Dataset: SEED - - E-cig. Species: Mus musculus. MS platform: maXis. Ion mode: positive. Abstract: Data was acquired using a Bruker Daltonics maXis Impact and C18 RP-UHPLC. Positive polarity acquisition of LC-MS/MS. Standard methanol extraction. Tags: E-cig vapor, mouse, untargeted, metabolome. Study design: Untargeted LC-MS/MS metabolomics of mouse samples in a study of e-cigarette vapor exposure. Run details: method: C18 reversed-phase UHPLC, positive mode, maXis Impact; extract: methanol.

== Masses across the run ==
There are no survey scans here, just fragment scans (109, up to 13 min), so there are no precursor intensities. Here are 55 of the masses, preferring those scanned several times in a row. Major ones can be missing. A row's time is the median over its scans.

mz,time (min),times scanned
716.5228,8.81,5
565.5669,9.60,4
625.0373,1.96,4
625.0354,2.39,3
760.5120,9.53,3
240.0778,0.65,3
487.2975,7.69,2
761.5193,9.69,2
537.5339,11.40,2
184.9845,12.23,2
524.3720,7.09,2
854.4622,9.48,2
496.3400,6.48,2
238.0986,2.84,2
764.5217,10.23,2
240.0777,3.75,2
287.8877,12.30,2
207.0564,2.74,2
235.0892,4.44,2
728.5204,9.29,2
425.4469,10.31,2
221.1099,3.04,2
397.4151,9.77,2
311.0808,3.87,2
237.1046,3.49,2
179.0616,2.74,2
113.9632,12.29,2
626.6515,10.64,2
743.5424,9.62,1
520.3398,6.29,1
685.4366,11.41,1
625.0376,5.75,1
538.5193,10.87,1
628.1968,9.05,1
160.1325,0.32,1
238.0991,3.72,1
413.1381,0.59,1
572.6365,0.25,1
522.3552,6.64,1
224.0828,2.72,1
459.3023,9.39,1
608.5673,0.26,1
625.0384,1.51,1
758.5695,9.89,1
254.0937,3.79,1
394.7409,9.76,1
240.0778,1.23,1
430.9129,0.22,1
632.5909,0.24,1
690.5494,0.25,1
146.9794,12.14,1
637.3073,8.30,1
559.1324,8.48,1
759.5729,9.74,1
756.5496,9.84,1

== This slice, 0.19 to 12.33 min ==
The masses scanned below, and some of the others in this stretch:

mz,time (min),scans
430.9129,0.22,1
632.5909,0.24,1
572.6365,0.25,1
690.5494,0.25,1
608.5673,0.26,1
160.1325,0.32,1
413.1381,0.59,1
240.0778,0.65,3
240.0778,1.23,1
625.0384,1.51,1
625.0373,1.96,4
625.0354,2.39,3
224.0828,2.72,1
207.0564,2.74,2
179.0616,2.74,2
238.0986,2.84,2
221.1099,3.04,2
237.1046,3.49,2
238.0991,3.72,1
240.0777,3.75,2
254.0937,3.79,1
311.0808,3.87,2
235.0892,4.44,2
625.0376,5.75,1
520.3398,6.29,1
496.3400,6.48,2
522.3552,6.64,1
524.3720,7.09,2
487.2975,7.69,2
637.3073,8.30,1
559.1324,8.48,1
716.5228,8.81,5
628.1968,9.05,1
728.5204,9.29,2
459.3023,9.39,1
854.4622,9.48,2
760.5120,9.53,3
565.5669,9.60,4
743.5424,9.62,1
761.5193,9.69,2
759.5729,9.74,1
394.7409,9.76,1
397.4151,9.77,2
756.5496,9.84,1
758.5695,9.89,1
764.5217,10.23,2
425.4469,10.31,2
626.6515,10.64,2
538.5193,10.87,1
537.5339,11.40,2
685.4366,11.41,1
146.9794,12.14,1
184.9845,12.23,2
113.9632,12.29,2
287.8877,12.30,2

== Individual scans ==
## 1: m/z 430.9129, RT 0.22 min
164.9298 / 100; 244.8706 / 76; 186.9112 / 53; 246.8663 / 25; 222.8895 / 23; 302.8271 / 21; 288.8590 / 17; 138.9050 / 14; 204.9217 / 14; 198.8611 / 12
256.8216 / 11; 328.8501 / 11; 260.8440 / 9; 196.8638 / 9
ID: Likely salt cluster ion. Estimated probability 0.80.

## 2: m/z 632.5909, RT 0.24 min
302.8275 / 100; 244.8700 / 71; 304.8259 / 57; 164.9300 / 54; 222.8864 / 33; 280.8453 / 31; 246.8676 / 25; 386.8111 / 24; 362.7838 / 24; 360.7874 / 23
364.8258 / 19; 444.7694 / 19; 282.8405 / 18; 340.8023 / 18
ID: Likely inorganic or metal-containing ion. Estimated probability 0.80.

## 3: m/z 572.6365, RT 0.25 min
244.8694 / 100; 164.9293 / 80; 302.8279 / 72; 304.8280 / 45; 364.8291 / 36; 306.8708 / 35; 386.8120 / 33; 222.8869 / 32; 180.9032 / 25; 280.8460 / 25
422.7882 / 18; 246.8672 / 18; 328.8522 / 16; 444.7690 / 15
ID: Likely inorganic or metal-containing ion. Estimated probability 0.80.

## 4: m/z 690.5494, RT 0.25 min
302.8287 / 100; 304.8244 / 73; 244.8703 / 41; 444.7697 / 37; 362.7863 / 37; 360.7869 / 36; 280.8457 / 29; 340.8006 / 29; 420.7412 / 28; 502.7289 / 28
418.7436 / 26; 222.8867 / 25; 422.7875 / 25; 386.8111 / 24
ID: Likely inorganic or metal-containing ion. Estimated probability 0.80.

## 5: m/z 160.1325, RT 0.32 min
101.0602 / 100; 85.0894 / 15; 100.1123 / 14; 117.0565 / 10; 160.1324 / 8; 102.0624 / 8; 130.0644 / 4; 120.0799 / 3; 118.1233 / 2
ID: Likely methacholine, CC(=O)OC(C)C[N+](C)(C)C (C8H18NO2, [M]+). Estimated probability 0.73.
Ranked candidates for C8H18NO2 [M]+:
methacholine, CC(=O)OC(C)C[N+](C)(C)C (0.73)
not listed (0.27)
Peak formulas, by exact mass:
100.1123 C6H14N+
101.0602 C5H9O2+ from *CC(C)OC(C)=O
160.1324 C8H18NO2+ precursor

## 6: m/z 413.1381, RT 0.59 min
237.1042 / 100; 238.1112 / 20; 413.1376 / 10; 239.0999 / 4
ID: Likely formula C18H24N2O7S ([M+H]+, ion C18H25N2O7S+). A better scan would help confirm this. Estimated probability 0.72.
Ranked candidates for C18H24N2O7S [M+H]+:
Cc1cc(OC2OC(C(=O)O)C(O)C(O)C2O)cc(C)c1NC1=NCCCS1 (0.20)
Cc1ccc(OC2OC(C(=O)O)C(O)C(O)C2O)c(C)c1NC1=NCCCS1 (0.19)
not listed (0.61)
Peak formulas, by exact mass:
237.1042 C12H17N2OS+
238.1112 C9H20NO4S+
413.1376 C18H25N2O7S+ precursor

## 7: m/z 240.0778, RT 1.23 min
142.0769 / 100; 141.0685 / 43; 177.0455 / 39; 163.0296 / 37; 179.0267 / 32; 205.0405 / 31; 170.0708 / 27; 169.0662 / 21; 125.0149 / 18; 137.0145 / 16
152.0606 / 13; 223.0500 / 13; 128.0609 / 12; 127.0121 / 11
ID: [M+H]+ of C12H14ClNO2; a weak lead is Hydroxynorketamine, NC1(c2ccccc2Cl)CCCC(O)C1=O or something close to it. Estimated probability 0.52.
Ranked candidates for C12H14ClNO2 [M+H]+:
Hydroxynorketamine, NC1(c2ccccc2Cl)CCCC(O)C1=O (0.36)
2-amino-2-(2-chlorophenyl)-5-hydroxycyclohexan-1-one, NC1(c2ccccc2Cl)CCC(O)CC1=O (0.07)
not listed (0.57)
Peak formulas, by exact mass:
125.0149 C7H6Cl+
137.0145 C8H6Cl+
141.0685 C11H9+
163.0296 C10H8Cl+
177.0455 C11H10Cl+
179.0267 C10H8ClO+
205.0405 C12H10ClO+
223.0500 C12H12ClO2+

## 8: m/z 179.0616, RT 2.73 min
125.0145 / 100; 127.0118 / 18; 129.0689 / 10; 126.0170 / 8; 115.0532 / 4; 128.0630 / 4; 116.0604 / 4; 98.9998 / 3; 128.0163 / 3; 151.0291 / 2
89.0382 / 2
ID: Composition C11H12Cl+; not identified further. Estimated probability 0.99. Likely class: Benzene and substituted derivatives. May be an in-source fragment.
Peak formulas, by exact mass:
115.0532 C9H7+
125.0145 C7H6Cl+
129.0689 C10H9+

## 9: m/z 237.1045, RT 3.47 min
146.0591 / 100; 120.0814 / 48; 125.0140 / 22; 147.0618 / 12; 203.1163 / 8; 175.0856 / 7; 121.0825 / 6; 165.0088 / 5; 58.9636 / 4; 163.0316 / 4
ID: Likely formula C12H16N2OS ([M+H]+, ion C12H17N2OS+). Estimated probability 0.96.
Peak formulas, by exact mass:
120.0814 C8H10N+
146.0591 C9H8NO+
175.0856 C10H11N2O+
203.1163 C12H15N2O+

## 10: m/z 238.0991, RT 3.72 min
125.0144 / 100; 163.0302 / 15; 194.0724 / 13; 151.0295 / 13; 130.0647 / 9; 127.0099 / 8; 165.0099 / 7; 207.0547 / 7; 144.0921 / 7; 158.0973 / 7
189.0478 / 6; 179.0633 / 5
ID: Likely Ketamine, CNC1(c2ccccc2Cl)CCCCC1=O (C13H16ClNO, [M+H]+). Estimated probability 0.80.
Ranked candidates for C13H16ClNO [M+H]+:
Ketamine, CNC1(c2ccccc2Cl)CCCCC1=O (0.80)
1-(2-chlorophenyl)-2-methyliminocyclohexan-1-ol, CN=C1CCCCC1(O)c1ccccc1Cl (0.05)
not listed (0.15)
Peak formulas, by exact mass:
125.0144 C7H6Cl+ chlorobenzyl
130.0647 C9H8N+
151.0295 C9H8Cl+
163.0302 C10H8Cl+
165.0099 C9H6ClO+
194.0724 C11H13ClN+
207.0547 C12H12ClO+

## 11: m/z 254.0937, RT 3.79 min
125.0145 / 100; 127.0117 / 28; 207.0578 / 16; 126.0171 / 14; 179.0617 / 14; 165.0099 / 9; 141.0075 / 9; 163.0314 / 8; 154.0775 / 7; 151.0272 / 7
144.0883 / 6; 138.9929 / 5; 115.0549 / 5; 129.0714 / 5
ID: Composition C13H17ClNO2+; not identified further. Estimated probability 0.98.
Peak formulas, by exact mass:
115.0549 C9H7+
125.0145 C7H6Cl+
138.9929 C7H4ClO+
163.0314 C10H8Cl+
165.0099 C9H6ClO+
179.0617 C11H12Cl+
207.0578 C12H12ClO+

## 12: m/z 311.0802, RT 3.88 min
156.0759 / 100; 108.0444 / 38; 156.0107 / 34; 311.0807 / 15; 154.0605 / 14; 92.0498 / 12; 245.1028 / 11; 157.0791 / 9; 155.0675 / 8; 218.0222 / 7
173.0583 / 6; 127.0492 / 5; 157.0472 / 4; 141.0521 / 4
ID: Likely Sulfadimethoxine, COc1cc(NS(=O)(=O)c2ccc(N)cc2)nc(OC)n1 (C12H14N4O4S, [M+H]+). Estimated probability 0.79.
Ranked candidates for C12H14N4O4S [M+H]+:
Sulfadimethoxine, COc1cc(NS(=O)(=O)c2ccc(N)cc2)nc(OC)n1 (0.79)
sulphamoprine, COc1cc(OC)nc(NS(=O)(=O)c2ccc(N)cc2)n1 (0.09)
Sulfadoxine, COc1ncnc(NS(=O)(=O)c2ccc(N)cc2)c1OC (0.05)
not listed (0.07)
Peak formulas, by exact mass:
92.0498 C6H6N+ from *c1ccc(N)cc1
108.0444 C6H6NO+
127.0492 C5H7N2O2+
154.0605 C6H8N3O2+ from *Nc1cc(OC)nc(OC)n1
156.0107 C6H6NO2S+ from *S(=O)(=O)c1ccc(N)cc1
156.0759 C6H10N3O2+ from *Nc1cc(OC)nc(OC)n1
218.0222 C6H8N3O4S+ from *S(=O)(=O)Nc1cc(OC)nc(OC)n1
245.1028 C12H13N4O2+
311.0807 C12H15N4O4S+ precursor

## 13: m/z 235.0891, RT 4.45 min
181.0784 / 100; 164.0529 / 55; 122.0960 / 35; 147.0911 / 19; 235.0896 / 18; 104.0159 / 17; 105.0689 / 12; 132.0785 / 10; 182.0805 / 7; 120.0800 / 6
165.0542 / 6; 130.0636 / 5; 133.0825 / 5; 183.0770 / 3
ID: Candidate ion formulas, none certain: C12H15N2OS+ 0.76. Top candidate: [M+H]+ of C12H14N2OS. Assuming C12H15N2OS+: assigned ions: 181.0784 C9H13N2S+, 164.0529 C9H10NS+, 147.0911 C9H11N2+, 130.0636 C9H8N+, 122.0960 C8H12N+, 120.0800 C8H10N+, 105.0689 C8H9+, 104.0159 C3H6NOS+.

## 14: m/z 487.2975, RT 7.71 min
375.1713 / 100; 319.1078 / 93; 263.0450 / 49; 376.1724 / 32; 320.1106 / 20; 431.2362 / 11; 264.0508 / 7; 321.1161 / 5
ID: Tentatively CC(C)(C)c1cc2c(c(C(C)(C)C)c1)OP(=O)(O)Oc1c(cc(C(C)(C)C)cc1C(C)(C)C)C2 (C29H43O4P, [M+H]+). Estimated probability 0.53. Likely class: Organic phosphoric acids and derivatives.
Ranked candidates for C29H43O4P [M+H]+:
CC(C)(C)c1cc2c(c(C(C)(C)C)c1)OP(=O)(O)Oc1c(cc(C(C)(C)C)cc1C(C)(C)C)C2 (0.53)
CC(C)(C)c1ccc2c(C(C)(C)C)c1Cc1c(C(C)(C)C)ccc(c1C(C)(C)C)OP(=O)(O)O2 (0.04)
COP1(=O)Oc2c(cc(C(C)(C)C)cc2C(C)(C)C)-c2cc(C(C)(C)C)cc(C(C)(C)C)c2O1 (0.04)
CC(C)(C)c1cc2c(c(C(C)(C)C)c1)Cc1c(cc(C(C)(C)C)cc1C(C)(C)C)OP(=O)(O)O2 (0.04)
not listed (0.35)
Peak formulas, by exact mass:
263.0450 C13H12O4P+
319.1078 C17H20O4P+
375.1713 C21H28O4P+
431.2362 C25H36O4P+

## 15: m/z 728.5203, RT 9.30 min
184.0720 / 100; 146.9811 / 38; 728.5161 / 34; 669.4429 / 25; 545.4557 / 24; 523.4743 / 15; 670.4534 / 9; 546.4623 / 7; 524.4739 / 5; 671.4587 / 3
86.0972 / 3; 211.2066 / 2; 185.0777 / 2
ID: Best ion formula, uncertain: C38H76NNaO8P+. Estimated probability 0.75.
Peak formulas, by exact mass:
146.9811 C2H5NaO4P+
669.4429 C35H67NaO8P+
728.5161 C38H76NNaO8P+ precursor

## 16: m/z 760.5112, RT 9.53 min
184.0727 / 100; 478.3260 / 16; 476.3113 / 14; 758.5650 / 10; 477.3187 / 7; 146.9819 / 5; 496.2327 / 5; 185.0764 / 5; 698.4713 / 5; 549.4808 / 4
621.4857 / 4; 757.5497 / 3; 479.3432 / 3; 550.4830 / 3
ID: Likely formula C40H74NO10P ([M+H]+, ion C40H75NO10P+). Estimated probability 0.96.
Peak formulas, by exact mass:
184.0727 C5H15NO4P+
476.3113 C24H47NO6P+
477.3187 C28H45O6+
478.3260 C24H49NO6P+
496.2327 C21H39NO10P+
621.4857 C34H70O7P+
698.4713 C38H69NO8P+

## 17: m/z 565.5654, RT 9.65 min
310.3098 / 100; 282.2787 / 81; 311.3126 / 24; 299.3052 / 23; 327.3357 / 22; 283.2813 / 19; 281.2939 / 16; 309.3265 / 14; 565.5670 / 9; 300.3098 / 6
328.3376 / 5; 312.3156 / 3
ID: [M+H]+ of C36H72N2O2; probably N-[2-(hexadecanoylamino)ethyl]octadecanamide, CCCCCCCCCCCCCCCCCC(=O)NCCNC(=O)CCCCCCCCCCCCCCC or a near isomer. Estimated probability 0.73.
Peak formulas, by exact mass:
281.2939 C18H37N2+
282.2787 C18H36NO+
299.3052 C18H39N2O+
309.3265 C20H41N2+
310.3098 C20H40NO+
327.3357 C20H43N2O+
565.5670 C36H73N2O2+ precursor

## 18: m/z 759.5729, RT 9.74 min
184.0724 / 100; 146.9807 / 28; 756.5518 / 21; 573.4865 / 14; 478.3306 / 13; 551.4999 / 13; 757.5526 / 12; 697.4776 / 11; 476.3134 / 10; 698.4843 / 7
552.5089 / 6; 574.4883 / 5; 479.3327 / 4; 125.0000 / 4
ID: Tentatively the lipid PC 34:2 (C42H80NO8P, [M+H]+). What was isolated is the M+1 isotope of that ion. Estimated probability 0.59.

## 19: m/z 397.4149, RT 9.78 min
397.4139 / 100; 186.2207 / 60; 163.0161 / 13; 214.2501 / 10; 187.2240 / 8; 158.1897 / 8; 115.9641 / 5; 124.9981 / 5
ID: [M+H]+ of C25H52N2O; a weak lead is 1,3-didodecylurea, CCCCCCCCCCCCNC(=O)NCCCCCCCCCCCC or something close to it. Estimated probability 0.64.
Peak formulas, by exact mass:
158.1897 C10H24N+
186.2207 C12H28N+
397.4139 C25H53N2O+ precursor

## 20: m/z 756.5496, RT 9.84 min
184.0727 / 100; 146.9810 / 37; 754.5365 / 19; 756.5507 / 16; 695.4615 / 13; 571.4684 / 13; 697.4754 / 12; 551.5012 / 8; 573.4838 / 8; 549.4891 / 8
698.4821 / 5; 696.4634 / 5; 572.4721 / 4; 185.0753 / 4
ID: Likely formula C42H78NO8P ([M+H]+, ion C42H79NO8P+). Estimated probability 0.87.
Peak formulas, by exact mass:
184.0727 C5H15NO4P+
549.4891 C35H65O4+
551.5012 C35H67O4+
571.4684 C37H63O4+
573.4838 C37H65O4+
697.4754 C39H70O8P+
756.5507 C42H79NO8P+ precursor

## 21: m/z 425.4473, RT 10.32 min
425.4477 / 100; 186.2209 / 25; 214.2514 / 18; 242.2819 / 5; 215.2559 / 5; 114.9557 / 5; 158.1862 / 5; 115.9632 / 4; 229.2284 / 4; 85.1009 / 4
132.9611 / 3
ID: [M+H]+ of C27H56N2O; probably 1-dodecyl-3-tetradecylurea, CCCCCCCCCCCCCCNC(=O)NCCCCCCCCCCCC or a near isomer. Estimated probability 0.72.
Peak formulas, by exact mass:
85.1009 C6H13+
186.2209 C12H28N+
214.2514 C14H32N+
229.2284 C13H29N2O+
242.2819 C16H36N+
425.4477 C27H57N2O+ precursor

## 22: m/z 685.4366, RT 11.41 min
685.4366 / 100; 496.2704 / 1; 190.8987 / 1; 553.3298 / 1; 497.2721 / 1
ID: Best ion formula, uncertain: C42H63NaO4P+. Another ion of the same compound would help confirm this.

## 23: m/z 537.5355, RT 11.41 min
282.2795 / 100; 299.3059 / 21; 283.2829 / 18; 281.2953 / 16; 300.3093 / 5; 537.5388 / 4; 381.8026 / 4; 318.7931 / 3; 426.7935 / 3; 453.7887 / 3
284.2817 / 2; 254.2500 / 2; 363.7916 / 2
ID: [M+H]+ of C34H68N2O2; a weak lead is N-[2-(hexadecanoylamino)ethyl]hexadecanamide, CCCCCCCCCCCCCCCC(=O)NCCNC(=O)CCCCCCCCCCCCCCC or something close to it. A better scan would help confirm this. Estimated probability 0.60.
Peak formulas, by exact mass:
281.2953 C18H37N2+
282.2795 C18H36NO+
299.3059 C18H39N2O+
537.5388 C34H69N2O2+ precursor

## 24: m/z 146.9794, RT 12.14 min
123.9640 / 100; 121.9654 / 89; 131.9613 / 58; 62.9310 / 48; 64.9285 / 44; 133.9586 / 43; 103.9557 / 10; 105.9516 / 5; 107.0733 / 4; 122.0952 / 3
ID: Likely inorganic or metal-containing ion. Estimated probability 0.80.

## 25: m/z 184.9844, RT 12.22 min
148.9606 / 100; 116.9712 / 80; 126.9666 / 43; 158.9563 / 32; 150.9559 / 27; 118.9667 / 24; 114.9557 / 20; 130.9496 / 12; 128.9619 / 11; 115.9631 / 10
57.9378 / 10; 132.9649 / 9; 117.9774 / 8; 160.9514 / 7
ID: Likely inorganic or metal-containing ion. Estimated probability 0.80.

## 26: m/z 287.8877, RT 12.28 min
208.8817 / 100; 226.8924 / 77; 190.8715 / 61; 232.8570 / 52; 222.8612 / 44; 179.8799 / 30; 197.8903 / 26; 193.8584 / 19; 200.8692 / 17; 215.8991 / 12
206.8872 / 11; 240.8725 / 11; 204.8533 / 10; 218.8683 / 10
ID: Likely inorganic or metal-containing ion. Estimated probability 0.80.

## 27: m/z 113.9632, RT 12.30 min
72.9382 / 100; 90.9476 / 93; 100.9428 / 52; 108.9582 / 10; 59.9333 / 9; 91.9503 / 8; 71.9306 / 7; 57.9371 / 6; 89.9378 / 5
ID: Likely inorganic or metal-containing ion. Estimated probability 0.80.

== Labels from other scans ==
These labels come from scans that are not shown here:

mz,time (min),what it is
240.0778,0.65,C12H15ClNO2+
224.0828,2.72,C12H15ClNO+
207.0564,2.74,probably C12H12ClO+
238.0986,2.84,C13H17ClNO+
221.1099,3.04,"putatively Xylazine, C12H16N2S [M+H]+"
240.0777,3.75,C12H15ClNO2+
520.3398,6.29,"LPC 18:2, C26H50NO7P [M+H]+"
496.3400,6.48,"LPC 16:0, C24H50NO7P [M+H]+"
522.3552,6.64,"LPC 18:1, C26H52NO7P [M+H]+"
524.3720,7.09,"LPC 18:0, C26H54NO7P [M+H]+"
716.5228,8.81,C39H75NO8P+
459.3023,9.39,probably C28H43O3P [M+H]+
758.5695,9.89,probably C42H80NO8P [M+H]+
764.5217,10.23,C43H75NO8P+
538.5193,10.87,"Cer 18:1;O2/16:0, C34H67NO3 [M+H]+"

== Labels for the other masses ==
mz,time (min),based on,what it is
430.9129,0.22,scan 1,probably a salt cluster ion
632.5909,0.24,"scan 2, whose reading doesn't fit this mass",unknown
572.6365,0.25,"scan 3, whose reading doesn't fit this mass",unknown
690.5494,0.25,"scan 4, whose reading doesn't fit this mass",unknown
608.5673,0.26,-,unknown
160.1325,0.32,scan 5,"likely methacholine, C8H18NO2 [M]+"
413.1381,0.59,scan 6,probably C18H24N2O7S [M+H]+
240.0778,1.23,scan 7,"tentatively Hydroxynorketamine or an isomer, C12H14ClNO2 [M+H]+"
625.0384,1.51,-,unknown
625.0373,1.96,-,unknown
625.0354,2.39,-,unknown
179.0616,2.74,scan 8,C11H12Cl+
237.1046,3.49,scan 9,probably C12H16N2OS [M+H]+
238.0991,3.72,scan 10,"likely Ketamine, C13H16ClNO [M+H]+"
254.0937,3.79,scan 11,C13H17ClNO2+
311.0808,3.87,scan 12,"likely Sulfadimethoxine, C12H14N4O4S [M+H]+, often an added standard"
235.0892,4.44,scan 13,unknown
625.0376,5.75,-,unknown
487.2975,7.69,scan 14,"tentatively CC(C)(C)c1cc2c(c(C(C)(C)C)c1)OP(=O)(O)Oc1c(cc(C(C)(C)C)cc1C(C)(C)C)C2, C29H43O4P [M+H]+, usually a lab contaminant"
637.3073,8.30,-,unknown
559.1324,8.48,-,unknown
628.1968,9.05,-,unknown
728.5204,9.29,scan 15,tentatively C38H76NNaO8P+
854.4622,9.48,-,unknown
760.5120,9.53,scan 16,probably C40H74NO10P [M+H]+
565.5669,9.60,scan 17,"likely N-[2-(hexadecanoylamino)ethyl]octadecanamide or an isomer, C36H72N2O2 [M+H]+, usually a lab contaminant"
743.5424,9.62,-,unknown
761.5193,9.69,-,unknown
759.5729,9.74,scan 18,perhaps an isotope peak of C42H81NO8P+
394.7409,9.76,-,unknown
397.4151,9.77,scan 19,"tentatively 1,3-didodecylurea or an isomer, C25H52N2O [M+H]+, usually a lab contaminant"
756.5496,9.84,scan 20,probably C42H78NO8P [M+H]+
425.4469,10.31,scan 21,"likely 1-dodecyl-3-tetradecylurea or an isomer, C27H56N2O [M+H]+, usually a lab contaminant"
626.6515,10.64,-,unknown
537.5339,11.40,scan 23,"tentatively N-[2-(hexadecanoylamino)ethyl]hexadecanamide or an isomer, C34H68N2O2 [M+H]+, usually a lab contaminant"
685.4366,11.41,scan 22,tentatively C42H63NaO4P+
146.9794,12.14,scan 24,probably an inorganic or metal-containing ion
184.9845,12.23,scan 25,probably an inorganic or metal-containing ion
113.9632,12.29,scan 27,probably an inorganic or metal-containing ion
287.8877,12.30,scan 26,probably an inorganic or metal-containing ion